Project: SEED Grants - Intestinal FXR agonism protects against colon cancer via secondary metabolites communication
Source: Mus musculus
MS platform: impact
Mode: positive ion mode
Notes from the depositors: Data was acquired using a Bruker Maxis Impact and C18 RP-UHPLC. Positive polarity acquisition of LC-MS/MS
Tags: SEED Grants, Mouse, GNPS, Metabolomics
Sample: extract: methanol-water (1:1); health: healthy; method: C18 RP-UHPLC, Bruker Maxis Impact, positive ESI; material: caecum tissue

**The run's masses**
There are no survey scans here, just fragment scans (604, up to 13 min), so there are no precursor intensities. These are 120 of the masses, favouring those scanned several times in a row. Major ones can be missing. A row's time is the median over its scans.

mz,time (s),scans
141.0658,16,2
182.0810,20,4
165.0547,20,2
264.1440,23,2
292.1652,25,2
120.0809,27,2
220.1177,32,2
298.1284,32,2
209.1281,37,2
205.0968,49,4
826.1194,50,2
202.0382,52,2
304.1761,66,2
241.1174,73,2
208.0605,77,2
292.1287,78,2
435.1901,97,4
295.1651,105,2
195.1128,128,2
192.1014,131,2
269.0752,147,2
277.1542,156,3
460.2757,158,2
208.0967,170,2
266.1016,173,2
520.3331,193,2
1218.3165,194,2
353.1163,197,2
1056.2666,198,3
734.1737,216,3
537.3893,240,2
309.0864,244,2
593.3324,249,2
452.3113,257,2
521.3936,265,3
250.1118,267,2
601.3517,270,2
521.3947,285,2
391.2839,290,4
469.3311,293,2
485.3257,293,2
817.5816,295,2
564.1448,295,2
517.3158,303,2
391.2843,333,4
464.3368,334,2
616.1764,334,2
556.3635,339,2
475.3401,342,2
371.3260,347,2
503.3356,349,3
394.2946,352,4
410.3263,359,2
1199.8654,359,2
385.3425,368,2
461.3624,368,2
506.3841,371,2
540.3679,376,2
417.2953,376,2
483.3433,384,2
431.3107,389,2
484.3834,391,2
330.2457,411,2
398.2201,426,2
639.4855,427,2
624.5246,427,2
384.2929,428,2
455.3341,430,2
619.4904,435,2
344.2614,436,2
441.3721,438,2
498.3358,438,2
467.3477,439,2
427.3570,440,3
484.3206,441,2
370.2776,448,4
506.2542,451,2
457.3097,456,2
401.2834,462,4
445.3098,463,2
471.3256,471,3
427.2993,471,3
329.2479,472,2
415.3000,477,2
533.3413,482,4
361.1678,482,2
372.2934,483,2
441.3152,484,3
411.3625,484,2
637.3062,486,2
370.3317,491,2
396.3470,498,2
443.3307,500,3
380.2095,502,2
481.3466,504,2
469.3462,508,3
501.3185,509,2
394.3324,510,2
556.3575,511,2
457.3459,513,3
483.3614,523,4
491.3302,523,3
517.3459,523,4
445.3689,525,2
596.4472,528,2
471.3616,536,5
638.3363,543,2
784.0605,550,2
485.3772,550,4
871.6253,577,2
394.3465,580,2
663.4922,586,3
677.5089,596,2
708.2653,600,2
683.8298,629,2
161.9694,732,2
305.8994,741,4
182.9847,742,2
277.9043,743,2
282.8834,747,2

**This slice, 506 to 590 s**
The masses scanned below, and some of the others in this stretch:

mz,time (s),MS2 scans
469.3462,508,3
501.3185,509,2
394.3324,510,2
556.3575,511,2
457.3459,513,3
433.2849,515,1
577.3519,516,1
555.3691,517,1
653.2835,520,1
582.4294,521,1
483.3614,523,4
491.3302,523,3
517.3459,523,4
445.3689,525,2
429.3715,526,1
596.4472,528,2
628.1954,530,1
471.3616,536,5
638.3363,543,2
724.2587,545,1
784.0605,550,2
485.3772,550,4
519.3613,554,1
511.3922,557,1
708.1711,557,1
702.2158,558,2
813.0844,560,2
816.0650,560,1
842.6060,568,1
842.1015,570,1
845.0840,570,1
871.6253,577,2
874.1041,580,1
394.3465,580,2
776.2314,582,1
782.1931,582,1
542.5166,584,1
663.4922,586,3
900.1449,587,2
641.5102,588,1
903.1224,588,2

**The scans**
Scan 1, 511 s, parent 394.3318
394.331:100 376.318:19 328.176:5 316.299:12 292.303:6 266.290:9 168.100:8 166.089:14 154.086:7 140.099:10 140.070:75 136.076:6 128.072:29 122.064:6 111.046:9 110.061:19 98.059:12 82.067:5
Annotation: Best ion formula, uncertain: C24H44NO3+.

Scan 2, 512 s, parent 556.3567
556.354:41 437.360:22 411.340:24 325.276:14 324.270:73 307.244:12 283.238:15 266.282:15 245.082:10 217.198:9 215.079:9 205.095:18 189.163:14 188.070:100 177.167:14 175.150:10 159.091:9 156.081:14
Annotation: Fragments with one fitting formula: 159.091 C10H11N2+, 156.081 C11H10N+. Formula: undetermined. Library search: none.

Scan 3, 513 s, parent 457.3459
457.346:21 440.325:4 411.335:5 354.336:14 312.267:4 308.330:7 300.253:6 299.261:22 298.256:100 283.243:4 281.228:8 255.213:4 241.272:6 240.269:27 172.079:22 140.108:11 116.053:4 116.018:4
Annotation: Ion C25H49N2O3S+, likely [M+H]+ of C25H48N2O3S; structure open. Likely class: Carboxylic acids and derivatives.

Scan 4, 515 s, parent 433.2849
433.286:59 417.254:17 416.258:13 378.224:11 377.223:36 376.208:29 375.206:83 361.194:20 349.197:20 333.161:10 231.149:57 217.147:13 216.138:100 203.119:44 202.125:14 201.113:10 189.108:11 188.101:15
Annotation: Precursor loses NH3 to 416.258, C4H8 to 377.223. [M+H]+ of C28H36N2O2; best candidate, uncertain: CCOc1ccc2c(c1)C(C)=CC(C)(C)N2c1cc(OCC)cc2c1NC(C)(C)C=C2C. This scan alone may not settle the call.
Structure candidates for C28H36N2O2 [M+H]+, most likely first: CCOc1ccc2c(c1)C(C)=CC(C)(C)N2c1cc(OCC)cc2c1NC(C)(C)C=C2C: 0.64; none of these: 0.36

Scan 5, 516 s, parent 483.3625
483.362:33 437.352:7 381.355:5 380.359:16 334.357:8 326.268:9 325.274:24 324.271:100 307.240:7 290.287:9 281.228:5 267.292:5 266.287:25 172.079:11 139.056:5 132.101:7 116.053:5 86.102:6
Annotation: Ion C27H51N2O3S+, likely [M+H]+ of C27H50N2O3S; structure open. Likely class: Carboxylic acids and derivatives.

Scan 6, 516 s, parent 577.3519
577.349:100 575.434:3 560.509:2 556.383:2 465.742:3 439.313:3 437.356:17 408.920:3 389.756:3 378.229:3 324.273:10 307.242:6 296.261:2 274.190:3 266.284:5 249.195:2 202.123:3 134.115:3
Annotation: Best ion formula, uncertain: C34H50NaO6+. This ion alone may not settle the call.

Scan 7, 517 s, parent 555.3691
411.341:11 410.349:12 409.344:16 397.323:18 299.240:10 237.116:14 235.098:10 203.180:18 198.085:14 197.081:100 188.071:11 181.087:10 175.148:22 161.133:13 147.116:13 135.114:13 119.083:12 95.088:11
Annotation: Best ion formula, uncertain: C34H51O6+. This scan alone may not settle the call.

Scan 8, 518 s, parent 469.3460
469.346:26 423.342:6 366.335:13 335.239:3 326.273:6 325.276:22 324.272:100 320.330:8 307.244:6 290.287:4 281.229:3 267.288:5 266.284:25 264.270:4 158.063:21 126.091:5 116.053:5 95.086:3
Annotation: Ion C26H49N2O3S+, likely [M+H]+ of C26H48N2O3S; structure open. Likely class: Carboxylic acids and derivatives.
Structure candidates for C26H48N2O3S [M+H]+, most likely first: CCCCCC=CCC=CCCCCCCCCNC(CS)C(=O)NC(C(=O)O)C(C)C (in silico): 0.11; CC(C)C(NC(=O)C1CSC2(CCCCCCCCCCCCCCCCC2)N1)C(=O)O (in silico): 0.05; none of these: 0.84

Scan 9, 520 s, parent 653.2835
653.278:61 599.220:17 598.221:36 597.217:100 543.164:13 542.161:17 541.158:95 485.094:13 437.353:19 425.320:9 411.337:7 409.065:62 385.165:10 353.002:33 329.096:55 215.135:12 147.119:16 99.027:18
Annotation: Formula: undetermined. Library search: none.

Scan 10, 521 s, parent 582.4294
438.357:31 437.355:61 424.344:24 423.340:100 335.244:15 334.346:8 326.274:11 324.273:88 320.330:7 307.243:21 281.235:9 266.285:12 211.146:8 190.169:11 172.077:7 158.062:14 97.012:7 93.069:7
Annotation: Fragments with one fitting formula: 93.069 C7H9+. Formula: undetermined. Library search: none.

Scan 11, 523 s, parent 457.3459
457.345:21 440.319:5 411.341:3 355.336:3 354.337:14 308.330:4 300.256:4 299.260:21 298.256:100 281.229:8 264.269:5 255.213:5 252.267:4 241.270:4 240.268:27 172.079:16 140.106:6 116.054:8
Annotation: Ion C25H49N2O3S+, likely [M+H]+ of C25H48N2O3S; structure open. Likely class: Carboxylic acids and derivatives.

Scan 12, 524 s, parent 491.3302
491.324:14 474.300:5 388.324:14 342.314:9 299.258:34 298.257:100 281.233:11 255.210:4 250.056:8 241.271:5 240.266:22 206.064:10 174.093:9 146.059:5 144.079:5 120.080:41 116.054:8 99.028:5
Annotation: Ion C28H47N2O3S+, likely [M+H]+ of C28H46N2O3S; structure open. Likely class: Carboxylic acids and derivatives.
Structure candidates for C28H46N2O3S [M+H]+, most likely first: CCCCCCCCCCCCCCCC1NC(C(=O)NC(Cc2ccccc2)C(=O)O)CS1 (in silico): 0.19; none of these: 0.81

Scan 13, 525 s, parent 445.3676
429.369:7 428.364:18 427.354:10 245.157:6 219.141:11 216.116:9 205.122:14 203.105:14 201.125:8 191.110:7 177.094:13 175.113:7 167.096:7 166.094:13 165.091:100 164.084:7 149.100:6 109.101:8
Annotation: Ion formula C29H49O3+; adduct and structure open. This scan alone may not settle the call.

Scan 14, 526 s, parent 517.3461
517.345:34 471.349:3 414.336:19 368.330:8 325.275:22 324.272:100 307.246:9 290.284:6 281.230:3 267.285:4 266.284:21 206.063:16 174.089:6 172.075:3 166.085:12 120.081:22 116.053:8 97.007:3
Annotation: Ion C30H49N2O3S+, likely [M+H]+ of C30H48N2O3S; structure open. Likely class: Carboxylic acids and derivatives.
Structure candidates for C30H48N2O3S [M+H]+, most likely first: CCCCCC=CCC=CCCCCCCCCNC(CS)C(=O)NC(Cc1ccccc1)C(=O)O (in silico): 0.16; O=C(O)C(Cc1ccccc1)NC(=O)C1CSC2(CCCCCCCCCCCCCCCCC2)N1 (in silico): 0.05; none of these: 0.79

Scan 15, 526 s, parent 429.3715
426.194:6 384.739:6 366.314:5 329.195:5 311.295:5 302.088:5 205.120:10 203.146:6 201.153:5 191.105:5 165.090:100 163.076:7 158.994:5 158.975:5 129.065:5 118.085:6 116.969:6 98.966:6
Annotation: Best ion formula, uncertain: C29H49O2+.

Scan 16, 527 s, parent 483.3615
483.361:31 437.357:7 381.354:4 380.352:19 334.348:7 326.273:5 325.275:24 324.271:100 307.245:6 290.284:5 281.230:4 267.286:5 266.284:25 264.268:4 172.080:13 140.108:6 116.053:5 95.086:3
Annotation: Ion C27H51N2O3S+, likely [M+H]+ of C27H50N2O3S; structure open. Likely class: Carboxylic acids and derivatives.

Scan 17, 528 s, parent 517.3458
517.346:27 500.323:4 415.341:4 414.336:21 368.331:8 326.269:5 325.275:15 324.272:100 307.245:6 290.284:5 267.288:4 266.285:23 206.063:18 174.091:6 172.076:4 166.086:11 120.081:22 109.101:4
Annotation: Assigned ions: 414.336 C27H44NO2+, 324.272 C20H38NS+, 266.285 C18H36N+, 206.063 C11H12NOS+, 166.086 C9H12NO2+, 120.081 C8H10N+. Ion C30H49N2O3S+, likely [M+H]+ of C30H48N2O3S; structure open. Likely class: Carboxylic acids and derivatives.
Structure candidates for C30H48N2O3S [M+H]+, most likely first: CCCCCC=CCC=CCCCCCCCCNC(CS)C(=O)NC(Cc1ccccc1)C(=O)O (in silico): 0.16; O=C(O)C(Cc1ccccc1)NC(=O)C1CSC2(CCCCCCCCCCCCCCCCC2)N1 (in silico): 0.05; none of these: 0.79

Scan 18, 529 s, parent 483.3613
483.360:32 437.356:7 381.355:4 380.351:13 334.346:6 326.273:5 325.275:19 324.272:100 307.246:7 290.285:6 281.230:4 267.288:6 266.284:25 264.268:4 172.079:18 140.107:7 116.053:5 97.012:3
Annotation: Assigned product ions: 324.272 C20H38NS+, 266.284 C18H36N+. Ion C27H51N2O3S+, likely [M+H]+ of C27H50N2O3S; structure open. Likely class: Carboxylic acids and derivatives.

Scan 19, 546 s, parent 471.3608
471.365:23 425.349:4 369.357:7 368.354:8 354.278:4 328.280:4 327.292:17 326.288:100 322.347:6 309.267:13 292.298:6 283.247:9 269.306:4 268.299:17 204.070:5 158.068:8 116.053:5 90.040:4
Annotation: Formula candidates: C26H51N2O3S+, score 0.64. Top candidate: [M+H]+ of C26H50N2O3S. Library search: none.

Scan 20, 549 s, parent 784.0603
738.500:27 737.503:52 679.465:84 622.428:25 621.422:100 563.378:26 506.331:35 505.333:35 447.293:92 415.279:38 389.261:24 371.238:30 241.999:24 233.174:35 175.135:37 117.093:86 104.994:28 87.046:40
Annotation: Formula: undetermined. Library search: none.

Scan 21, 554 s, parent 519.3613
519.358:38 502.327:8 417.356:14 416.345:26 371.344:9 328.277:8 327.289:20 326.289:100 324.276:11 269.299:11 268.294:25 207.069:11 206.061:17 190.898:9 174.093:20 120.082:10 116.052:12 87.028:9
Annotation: Ion formula C30H51N2O3S+; adduct and structure open. This scan alone may not settle the call.

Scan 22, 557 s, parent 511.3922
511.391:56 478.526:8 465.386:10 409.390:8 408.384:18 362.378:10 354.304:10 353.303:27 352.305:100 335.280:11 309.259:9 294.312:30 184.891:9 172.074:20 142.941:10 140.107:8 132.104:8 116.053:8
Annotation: Precursor loses CH2O2 to 465.386. Fragments with one fitting formula: 140.107 C8H14NO+. Formula: undetermined. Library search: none.

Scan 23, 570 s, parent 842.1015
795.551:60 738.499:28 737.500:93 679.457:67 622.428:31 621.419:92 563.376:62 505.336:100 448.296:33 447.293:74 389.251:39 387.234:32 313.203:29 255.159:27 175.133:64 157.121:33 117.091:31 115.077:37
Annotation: Fragments with one fitting formula: 117.091 C6H13O2+. Formula: undetermined. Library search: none.

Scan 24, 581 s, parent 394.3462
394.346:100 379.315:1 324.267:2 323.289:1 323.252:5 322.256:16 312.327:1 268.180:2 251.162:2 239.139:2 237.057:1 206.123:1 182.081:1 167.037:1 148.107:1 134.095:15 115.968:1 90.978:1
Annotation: [M+H]+ of C28H43N; best candidate, uncertain: DODPA, CC(C)(C)CC(C)(C)c1ccc(Nc2ccc(C(C)(C)CC(C)(C)C)cc2)cc1.

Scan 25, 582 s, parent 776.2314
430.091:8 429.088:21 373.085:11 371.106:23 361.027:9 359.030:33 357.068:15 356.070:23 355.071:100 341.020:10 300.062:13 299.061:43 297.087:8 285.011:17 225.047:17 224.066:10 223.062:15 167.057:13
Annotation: Likely siloxane background ion.

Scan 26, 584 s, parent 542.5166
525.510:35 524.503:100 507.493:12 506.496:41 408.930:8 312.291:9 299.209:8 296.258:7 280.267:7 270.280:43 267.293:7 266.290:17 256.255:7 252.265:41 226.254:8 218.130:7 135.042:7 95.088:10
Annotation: Precursor loses 2 H2O to 506.496. Ion C33H68NO4+, likely [M+H]+ of C33H67NO4; structure open. Likely class: Sphingolipids. This scan alone may not settle the call.

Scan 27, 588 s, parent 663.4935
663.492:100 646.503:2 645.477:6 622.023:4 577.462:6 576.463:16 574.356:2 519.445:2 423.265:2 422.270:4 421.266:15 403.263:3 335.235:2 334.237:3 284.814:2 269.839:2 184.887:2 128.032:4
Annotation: Best ion formula, uncertain: C36H68N2NaO7+. This scan alone may not settle the call.
Structure candidates for C36H68N2O7 [M+Na]+, most likely first: CC(C)CCCCCCCCCCCC(=O)OC(CCCCCCCCCCC(C)C)CC(=O)NCC(=O)NC(CO)C(=O)O: 0.28; Topostin D (D640), CCCCCCCCCCCCCC(CC(=O)NCC(=O)NC(CO)C(=O)O)OC(=O)CCCCCCCCCCCC(C)C: 0.08; none of these: 0.64

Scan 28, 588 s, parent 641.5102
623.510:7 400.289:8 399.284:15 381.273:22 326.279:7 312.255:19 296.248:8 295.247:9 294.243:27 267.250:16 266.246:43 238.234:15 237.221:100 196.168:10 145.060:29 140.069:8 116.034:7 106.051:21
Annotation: [M+H]+ of C36H68N2O7; a weak lead is NAGlySer 15:0/16:0, CCCCCCCCCCCCCCC(=O)OC(CCCCCCCC)CCCCCCC(=O)NCC(=O)NC(CO)C(=O)O or something close to it. This scan alone may not settle the call.
Structure candidates for C36H68N2O7 [M+H]+, most likely first: NAGlySer 15:0/16:0, CCCCCCCCCCCCCCC(=O)OC(CCCCCCCC)CCCCCCC(=O)NCC(=O)NC(CO)C(=O)O: 0.15; CC(C)CCCCCCCCCCCC(=O)OC(CCCCCCCCCCC(C)C)CC(=O)NCC(=O)NC(CO)C(=O)O: 0.06; CCCCCCCCCCCCCCCC(=O)OC(CCCCCCC)CCCCCCC(=O)NCC(=O)NC(CO)C(=O)O: 0.06; CCCCCCCCCCCCCCCCCCCC(=O)OC(CCCC)CCCCCC(=O)NCC(=O)NC(CO)C(=O)O: 0.05; CCCCCCCCCCCCCCCCC(=O)OC(CCCCCC)CCCCCCC(=O)NCC(=O)NC(CO)C(=O)O: 0.05; none of these: 0.63

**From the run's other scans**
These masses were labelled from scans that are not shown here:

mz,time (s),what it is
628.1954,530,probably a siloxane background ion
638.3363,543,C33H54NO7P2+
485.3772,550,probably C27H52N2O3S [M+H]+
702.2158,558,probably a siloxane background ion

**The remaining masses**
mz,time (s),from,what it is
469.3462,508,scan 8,probably C26H48N2O3S [M+H]+
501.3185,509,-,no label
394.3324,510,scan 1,tentatively C24H44NO3+
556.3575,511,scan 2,no label
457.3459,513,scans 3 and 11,probably C25H48N2O3S [M+H]+
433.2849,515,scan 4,"tentatively CCOc1ccc2c(c1)C(C)=CC(C)(C)N2c1cc(OCC)cc2c1NC(C)(C)C=C2C, C28H36N2O2 [M+H]+, usually a lab contaminant"
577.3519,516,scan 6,tentatively C34H50NaO6+
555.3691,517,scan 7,tentatively C34H51O6+
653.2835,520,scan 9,no label
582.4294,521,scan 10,no label
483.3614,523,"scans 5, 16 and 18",probably C27H50N2O3S [M+H]+
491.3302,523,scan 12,probably C28H46N2O3S [M+H]+
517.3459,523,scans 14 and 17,probably C30H48N2O3S [M+H]+
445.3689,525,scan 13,probably C29H49O3+
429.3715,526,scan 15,tentatively C29H49O2+
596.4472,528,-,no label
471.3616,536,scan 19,no label
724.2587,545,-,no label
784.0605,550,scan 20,no label
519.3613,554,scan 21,probably C30H51N2O3S+
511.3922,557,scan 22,no label
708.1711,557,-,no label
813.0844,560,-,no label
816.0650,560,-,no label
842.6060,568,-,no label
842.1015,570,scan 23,no label
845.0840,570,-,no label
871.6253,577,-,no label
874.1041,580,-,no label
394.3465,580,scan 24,"tentatively DODPA, C28H43N [M+H]+, usually a lab contaminant"
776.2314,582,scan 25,probably a siloxane background ion
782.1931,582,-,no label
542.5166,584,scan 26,probably C33H67NO4 [M+H]+
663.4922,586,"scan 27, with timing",probably [M+Na]+ of the molecule that gives 641.5102 (tentatively NAGlySer 15:0/16:0 or an isomer)
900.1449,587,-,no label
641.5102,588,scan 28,"tentatively NAGlySer 15:0/16:0 or an isomer, C36H68N2O7 [M+H]+"
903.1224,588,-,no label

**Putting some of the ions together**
- At 588 s, 2 masses probably come from one molecule, tentatively NAGlySer 15:0/16:0 or an isomer (C36H68N2O7): 641.5102 [M+H]+ and 663.4922 [M+Na]+.